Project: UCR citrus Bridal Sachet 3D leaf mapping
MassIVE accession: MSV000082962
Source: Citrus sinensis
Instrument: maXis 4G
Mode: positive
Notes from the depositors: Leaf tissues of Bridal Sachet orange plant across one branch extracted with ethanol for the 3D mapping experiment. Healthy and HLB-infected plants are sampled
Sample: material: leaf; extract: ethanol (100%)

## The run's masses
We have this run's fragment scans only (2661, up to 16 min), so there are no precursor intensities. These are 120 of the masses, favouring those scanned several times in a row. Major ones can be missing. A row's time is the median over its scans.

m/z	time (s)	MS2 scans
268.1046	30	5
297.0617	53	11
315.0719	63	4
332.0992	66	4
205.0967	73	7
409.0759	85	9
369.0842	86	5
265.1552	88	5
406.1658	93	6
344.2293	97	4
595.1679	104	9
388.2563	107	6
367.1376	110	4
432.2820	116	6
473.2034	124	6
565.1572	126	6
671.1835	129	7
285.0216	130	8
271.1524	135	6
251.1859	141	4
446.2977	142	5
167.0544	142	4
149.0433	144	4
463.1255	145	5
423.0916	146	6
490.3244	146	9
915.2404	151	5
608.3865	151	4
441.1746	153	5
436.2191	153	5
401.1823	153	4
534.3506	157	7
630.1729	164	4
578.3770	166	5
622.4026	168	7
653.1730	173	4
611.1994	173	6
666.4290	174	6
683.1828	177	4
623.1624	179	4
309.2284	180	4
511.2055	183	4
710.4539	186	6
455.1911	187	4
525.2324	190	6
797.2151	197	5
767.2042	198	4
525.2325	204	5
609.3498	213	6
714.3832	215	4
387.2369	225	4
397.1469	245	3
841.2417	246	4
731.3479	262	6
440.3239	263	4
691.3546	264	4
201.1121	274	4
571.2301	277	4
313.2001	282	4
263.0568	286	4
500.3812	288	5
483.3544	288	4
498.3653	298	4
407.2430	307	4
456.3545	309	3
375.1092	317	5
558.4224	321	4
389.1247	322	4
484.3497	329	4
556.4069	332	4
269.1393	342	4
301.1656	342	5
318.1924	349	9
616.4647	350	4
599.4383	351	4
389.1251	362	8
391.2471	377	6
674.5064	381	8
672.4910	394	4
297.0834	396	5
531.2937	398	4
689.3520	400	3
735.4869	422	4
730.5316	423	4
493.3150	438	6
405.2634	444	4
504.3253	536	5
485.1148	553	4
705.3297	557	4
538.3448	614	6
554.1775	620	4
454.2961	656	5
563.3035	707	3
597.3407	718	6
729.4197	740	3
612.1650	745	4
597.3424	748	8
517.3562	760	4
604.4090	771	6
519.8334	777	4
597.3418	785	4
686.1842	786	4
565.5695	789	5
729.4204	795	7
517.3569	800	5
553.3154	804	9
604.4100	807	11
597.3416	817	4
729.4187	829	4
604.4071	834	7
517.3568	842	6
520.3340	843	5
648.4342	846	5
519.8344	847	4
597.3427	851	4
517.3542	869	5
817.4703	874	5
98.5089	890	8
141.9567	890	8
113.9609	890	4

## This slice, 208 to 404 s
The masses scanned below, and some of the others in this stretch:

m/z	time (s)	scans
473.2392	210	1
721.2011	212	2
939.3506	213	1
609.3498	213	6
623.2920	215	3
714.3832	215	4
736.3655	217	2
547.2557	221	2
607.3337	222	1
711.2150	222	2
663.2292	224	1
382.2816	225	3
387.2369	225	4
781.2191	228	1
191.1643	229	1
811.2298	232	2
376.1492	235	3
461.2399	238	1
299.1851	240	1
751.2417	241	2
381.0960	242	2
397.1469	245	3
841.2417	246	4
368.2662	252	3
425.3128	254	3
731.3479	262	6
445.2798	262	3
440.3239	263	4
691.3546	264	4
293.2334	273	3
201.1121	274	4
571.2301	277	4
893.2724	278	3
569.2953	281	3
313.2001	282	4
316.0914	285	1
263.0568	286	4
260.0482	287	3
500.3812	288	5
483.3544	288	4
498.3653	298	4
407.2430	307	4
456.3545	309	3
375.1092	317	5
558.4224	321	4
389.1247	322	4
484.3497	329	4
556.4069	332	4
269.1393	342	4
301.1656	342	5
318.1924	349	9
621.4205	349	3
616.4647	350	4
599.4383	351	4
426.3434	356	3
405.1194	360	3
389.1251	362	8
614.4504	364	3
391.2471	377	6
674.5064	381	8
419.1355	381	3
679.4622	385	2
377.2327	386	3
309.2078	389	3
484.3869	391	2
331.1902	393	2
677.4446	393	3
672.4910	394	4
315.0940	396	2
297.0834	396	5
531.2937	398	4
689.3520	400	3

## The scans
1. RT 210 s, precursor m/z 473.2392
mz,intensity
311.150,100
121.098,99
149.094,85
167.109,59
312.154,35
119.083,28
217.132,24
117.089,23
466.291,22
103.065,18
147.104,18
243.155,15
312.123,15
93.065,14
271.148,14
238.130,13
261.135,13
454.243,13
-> Best ion formula, uncertain: C23H37O10+. A better scan would help confirm this. Much of the strong signal is not assigned to this ion.

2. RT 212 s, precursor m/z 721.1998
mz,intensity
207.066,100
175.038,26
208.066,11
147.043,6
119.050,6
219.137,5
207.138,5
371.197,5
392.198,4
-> Best ion formula, uncertain: C33H37O18+.
Fragment ions:
m/z 119.050 C8H7O+
m/z 147.043 C9H7O2+
m/z 175.038 C10H7O3+
m/z 207.066 C11H11O4+
m/z 207.138 C13H19O2+
m/z 219.137 C14H19O2+
m/z 371.197 C26H27O2+

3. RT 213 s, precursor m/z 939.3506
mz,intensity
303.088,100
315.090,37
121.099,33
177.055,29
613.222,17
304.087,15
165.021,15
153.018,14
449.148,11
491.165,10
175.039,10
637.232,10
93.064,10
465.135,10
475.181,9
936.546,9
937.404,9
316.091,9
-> Likely formula C44H58O22 ([M+H]+, ion C44H59O22+). A better scan would help confirm this.
Fragment ions:
m/z 153.018 C7H5O4+
m/z 175.039 C10H7O3+
m/z 177.055 C10H9O3+
m/z 303.088 C16H15O6+
m/z 315.090 C10H19O11+
m/z 475.181 C21H31O12+
m/z 613.222 C32H37O12+
m/z 637.232 C27H41O17+

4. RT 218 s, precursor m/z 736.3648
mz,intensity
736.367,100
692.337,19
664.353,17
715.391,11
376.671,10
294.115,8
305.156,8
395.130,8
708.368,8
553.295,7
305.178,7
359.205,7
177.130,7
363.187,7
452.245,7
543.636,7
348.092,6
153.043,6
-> Likely formula C35H51N7O9 ([M+Na]+, ion C35H51N7NaO9+). This ion alone may not settle the call.
Fragment ions:
m/z 708.368 C34H51N7NaO8+ (CO lost)
m/z 736.367 C35H51N7NaO9+ (precursor)

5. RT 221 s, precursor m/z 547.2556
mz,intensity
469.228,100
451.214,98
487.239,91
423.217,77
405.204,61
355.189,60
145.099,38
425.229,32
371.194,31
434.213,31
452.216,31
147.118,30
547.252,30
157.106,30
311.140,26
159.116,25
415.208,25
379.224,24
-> Best ion formula, uncertain: C29H39O10+.
Fragment ions:
m/z 145.099 C11H13+
m/z 147.118 C11H15+
m/z 159.116 C12H15+
m/z 355.189 C22H27O4+
m/z 379.224 C25H31O3+
m/z 405.204 C26H29O4+
m/z 415.208 C24H31O6+
m/z 423.217 C26H31O5+
m/z 425.229 C26H33O5+
m/z 451.214 C27H31O6+
m/z 547.252 C29H39O10+ (precursor)

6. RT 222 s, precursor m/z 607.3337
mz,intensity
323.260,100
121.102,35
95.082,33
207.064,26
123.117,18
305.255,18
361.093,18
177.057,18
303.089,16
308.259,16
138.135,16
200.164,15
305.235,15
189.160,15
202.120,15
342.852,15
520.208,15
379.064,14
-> Low-mass fragments fit 123.117 C9H15+. Formula: undetermined. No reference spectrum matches.

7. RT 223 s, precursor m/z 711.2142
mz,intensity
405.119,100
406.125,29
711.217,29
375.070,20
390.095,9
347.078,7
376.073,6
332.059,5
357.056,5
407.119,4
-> Likely formula C32H38O18 ([M+H]+, ion C32H39O18+).
Fragment ions:
m/z 375.070 C18H15O9+
m/z 407.119 C16H23O12+
m/z 711.217 C32H39O18+ (precursor)

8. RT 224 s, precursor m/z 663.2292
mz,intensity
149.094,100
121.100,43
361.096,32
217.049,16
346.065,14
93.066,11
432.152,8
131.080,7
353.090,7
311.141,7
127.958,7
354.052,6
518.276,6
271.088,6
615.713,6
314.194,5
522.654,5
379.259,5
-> Best ion formula, uncertain: C32H39O15+.
Fragment ions:
m/z 121.100 C9H13+
m/z 149.094 C10H13O+
m/z 217.049 C12H9O4+
m/z 311.141 C23H19O+
m/z 353.090 C9H21O14+
m/z 361.096 C11H21O13+
m/z 379.259 C26H35O2+

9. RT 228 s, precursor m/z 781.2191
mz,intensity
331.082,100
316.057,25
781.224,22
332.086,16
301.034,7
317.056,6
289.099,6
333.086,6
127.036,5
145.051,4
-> Best ion formula, uncertain: C35H41O20+.
Fragment ions:
m/z 289.099 C23H13+
m/z 301.034 C15H9O7+
m/z 331.082 C17H15O7+
m/z 781.224 C35H41O20+ (precursor)

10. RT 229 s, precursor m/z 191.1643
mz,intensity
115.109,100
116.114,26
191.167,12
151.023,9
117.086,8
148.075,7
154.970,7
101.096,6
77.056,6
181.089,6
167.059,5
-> Composition C10H23O3+; not identified further. A better scan would help confirm this. Much of the strong signal is not assigned to this ion.

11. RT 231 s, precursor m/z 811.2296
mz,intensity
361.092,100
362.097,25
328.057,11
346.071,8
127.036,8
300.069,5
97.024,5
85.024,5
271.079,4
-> Best ion formula, uncertain: C36H43O21+.
Fragment ions:
m/z 271.079 C12H15O7+
m/z 361.092 C18H17O8+

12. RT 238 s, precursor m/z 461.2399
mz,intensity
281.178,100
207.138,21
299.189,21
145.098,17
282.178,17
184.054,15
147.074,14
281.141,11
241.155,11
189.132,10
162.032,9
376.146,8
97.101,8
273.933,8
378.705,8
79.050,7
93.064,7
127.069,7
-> Mass differences fit C6H10O5 to 299.189, C6H12O6 to 281.178. Low-mass fragments fit 97.101 C7H13+. Formula: undetermined. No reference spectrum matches.

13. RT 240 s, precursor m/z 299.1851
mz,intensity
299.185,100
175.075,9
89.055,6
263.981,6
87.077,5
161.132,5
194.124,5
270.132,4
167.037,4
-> Best ion formula, uncertain: C16H27O5+. A better scan would help confirm this.

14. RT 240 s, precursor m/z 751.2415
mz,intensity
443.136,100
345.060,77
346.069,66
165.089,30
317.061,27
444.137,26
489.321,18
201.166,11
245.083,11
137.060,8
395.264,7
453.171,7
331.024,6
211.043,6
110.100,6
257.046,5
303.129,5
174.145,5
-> Best ion formula, uncertain: C33H44NaO18+. A better scan would help confirm this.
Fragment ions:
m/z 137.060 C8H9O2+
m/z 211.043 C6H11O8+
m/z 257.046 C14H9O5+
m/z 303.129 C10H23O10+

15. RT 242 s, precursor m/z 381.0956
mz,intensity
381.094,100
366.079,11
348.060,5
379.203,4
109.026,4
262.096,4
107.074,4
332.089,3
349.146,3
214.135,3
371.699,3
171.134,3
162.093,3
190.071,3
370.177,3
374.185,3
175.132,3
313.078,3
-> Best ion formula, uncertain: C19H18NaO7+. A better scan would help confirm this.

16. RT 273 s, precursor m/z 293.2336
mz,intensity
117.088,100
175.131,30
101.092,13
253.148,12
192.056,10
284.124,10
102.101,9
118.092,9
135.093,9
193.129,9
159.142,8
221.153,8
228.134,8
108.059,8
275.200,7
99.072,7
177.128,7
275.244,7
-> Composition C15H33O5+; not identified further. A better scan would help confirm this. Much of the strong signal is not assigned to this ion.

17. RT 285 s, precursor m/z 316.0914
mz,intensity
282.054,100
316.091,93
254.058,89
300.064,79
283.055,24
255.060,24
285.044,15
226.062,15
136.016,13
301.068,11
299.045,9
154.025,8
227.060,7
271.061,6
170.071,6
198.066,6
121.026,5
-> Best ion formula, uncertain: C17H15O6+. The selected precursor is its M+1 isotope peak.

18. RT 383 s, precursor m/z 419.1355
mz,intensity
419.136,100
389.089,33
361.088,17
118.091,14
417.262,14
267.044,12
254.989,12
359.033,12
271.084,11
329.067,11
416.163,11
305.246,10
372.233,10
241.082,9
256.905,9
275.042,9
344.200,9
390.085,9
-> Composition C21H23O9+; not identified further. A better scan would help confirm this.

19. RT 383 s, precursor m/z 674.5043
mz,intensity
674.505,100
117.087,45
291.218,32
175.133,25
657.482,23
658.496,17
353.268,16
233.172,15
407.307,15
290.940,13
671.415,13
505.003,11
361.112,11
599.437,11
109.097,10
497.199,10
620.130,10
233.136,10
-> Best ion formula, uncertain: C33H72NO12+. This ion alone may not settle the call.

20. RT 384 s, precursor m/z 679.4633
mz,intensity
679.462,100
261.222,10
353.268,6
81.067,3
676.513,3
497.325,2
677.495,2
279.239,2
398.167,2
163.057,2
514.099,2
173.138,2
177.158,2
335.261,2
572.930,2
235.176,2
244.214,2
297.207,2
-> Best ion formula, uncertain: C33H68NaO12+. This ion alone may not settle the call.

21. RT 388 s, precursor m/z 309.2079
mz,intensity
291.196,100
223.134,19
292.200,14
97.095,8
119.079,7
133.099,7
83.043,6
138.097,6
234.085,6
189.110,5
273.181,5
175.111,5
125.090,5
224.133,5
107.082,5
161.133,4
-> Likely formula C18H28O4 ([M+H]+, ion C18H29O4+). A better scan would help confirm this.
Fragment ions:
m/z 161.133 C12H17+
m/z 175.111 C12H15O+
m/z 189.110 C9H17O4+
m/z 273.181 C18H25O2+ (2 H2O lost)
m/z 291.196 C18H27O3+ (H2O lost)

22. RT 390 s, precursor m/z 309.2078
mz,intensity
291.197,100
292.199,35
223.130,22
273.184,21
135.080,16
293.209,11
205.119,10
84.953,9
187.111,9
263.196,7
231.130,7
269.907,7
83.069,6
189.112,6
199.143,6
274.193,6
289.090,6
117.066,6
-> Likely formula C18H28O4 ([M+H]+, ion C18H29O4+). A better scan would help confirm this.
Fragment ions:
m/z 135.080 C9H11O+
m/z 189.112 C9H17O4+
m/z 273.184 C18H25O2+ (2 H2O lost)
m/z 291.197 C18H27O3+ (H2O lost)

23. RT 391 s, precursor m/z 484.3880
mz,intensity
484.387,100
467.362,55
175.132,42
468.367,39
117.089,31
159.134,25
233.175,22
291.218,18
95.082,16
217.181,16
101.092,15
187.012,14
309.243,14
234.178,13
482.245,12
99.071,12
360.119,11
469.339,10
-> Mass differences fit NH3 to 467.362. Formula candidates: C23H55N3O5P+, score 0.32. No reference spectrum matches.

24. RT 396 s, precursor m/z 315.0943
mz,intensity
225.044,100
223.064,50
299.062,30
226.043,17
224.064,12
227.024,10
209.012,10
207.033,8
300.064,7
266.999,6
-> Reads as siloxane background ion.

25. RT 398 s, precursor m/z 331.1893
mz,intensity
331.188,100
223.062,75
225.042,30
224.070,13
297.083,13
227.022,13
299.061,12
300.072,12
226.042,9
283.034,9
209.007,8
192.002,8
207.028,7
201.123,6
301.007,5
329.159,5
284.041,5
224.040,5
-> Comes out with scan 21, and together they fit one molecule, C18H28O4, as [M+H]+ there and [M+Na]+ here. So this ion is probably C18H28NaO4+.

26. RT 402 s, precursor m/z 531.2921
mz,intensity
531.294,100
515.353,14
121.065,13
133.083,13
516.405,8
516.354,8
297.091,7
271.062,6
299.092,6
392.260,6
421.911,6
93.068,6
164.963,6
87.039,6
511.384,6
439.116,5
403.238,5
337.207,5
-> Best ion formula, uncertain: C30H43O8+. The call may need more than this one scan.

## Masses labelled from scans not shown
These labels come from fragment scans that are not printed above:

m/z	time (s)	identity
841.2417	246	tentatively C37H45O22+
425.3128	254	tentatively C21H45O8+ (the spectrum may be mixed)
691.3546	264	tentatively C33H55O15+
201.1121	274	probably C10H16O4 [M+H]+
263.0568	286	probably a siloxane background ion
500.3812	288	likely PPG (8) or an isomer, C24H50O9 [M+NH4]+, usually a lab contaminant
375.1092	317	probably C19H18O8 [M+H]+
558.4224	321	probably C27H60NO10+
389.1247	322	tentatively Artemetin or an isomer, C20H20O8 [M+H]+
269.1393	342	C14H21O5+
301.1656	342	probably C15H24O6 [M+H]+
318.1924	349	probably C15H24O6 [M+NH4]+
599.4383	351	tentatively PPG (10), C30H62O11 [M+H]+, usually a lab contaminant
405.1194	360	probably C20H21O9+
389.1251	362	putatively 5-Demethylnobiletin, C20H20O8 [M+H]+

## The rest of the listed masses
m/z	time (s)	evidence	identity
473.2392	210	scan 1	tentatively C23H37O10+ (the spectrum may be mixed)
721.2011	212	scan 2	tentatively C33H37O18+
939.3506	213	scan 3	probably C44H58O22 [M+H]+
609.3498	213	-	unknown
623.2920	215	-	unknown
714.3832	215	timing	probably [M+H]+ of the molecule that gives 736.3655 (C35H51N7O9)
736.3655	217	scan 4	probably C35H51N7O9 [M+Na]+
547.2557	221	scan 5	tentatively C29H39O10+
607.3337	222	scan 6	unknown
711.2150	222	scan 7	probably C32H38O18 [M+H]+
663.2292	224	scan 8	tentatively C32H39O15+
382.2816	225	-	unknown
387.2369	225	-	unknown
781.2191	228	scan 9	tentatively C35H41O20+
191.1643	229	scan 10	probably C10H23O3+ (the spectrum may be mixed)
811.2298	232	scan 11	tentatively C36H43O21+
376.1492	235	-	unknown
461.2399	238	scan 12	unknown
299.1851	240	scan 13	tentatively C16H27O5+
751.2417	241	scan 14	tentatively C33H44NaO18+
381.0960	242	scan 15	tentatively C19H18NaO7+
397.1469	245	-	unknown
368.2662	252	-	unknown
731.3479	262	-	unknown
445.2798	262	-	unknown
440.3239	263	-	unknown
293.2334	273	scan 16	probably C15H33O5+ (the spectrum may be mixed)
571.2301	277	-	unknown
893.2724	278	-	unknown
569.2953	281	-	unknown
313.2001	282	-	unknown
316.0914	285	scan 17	perhaps an isotope peak of C17H15O6+
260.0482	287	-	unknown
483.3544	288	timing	probably [M+H]+ of the molecule that gives 500.3812 (likely PPG (8) or an isomer), usually a lab contaminant
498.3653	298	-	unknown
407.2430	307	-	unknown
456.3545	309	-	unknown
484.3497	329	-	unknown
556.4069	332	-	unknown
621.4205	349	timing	probably [M+Na]+ of the molecule that gives 599.4383 (tentatively PPG (10)), usually a lab contaminant
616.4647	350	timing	probably [M+NH4]+ of the molecule that gives 599.4383 (tentatively PPG (10)), usually a lab contaminant
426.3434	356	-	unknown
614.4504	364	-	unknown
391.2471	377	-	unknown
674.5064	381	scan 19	tentatively C33H72NO12+
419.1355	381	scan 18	probably C21H23O9+
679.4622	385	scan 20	tentatively C33H68NaO12+
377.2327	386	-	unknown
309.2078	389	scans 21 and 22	probably C18H28O4 [M+H]+
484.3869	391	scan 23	unknown
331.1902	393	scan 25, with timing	probably [M+Na]+ of the molecule that gives 309.2078 (C18H28O4)
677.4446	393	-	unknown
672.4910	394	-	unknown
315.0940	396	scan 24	probably a siloxane background ion
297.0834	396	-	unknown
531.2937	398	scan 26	tentatively C30H43O8+
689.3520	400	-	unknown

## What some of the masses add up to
- At 217 s, 2 masses probably come from one molecule, C35H51N7O9: 736.3655 [M+Na]+ and 714.3832 [M+H]+.
- At 288 s, 2 masses probably come from one molecule, likely PPG (8) or an isomer (C24H50O9), usually a lab contaminant: 500.3812 [M+NH4]+ and 483.3544 [M+H]+.
- At 351 s, 3 masses probably come from one molecule, tentatively PPG (10) (C30H62O11), usually a lab contaminant: 599.4383 [M+H]+, 621.4205 [M+Na]+ and 616.4647 [M+NH4]+.
- At 389 s, 2 masses probably come from one molecule, C18H28O4: 309.2078 [M+H]+ and 331.1902 [M+Na]+.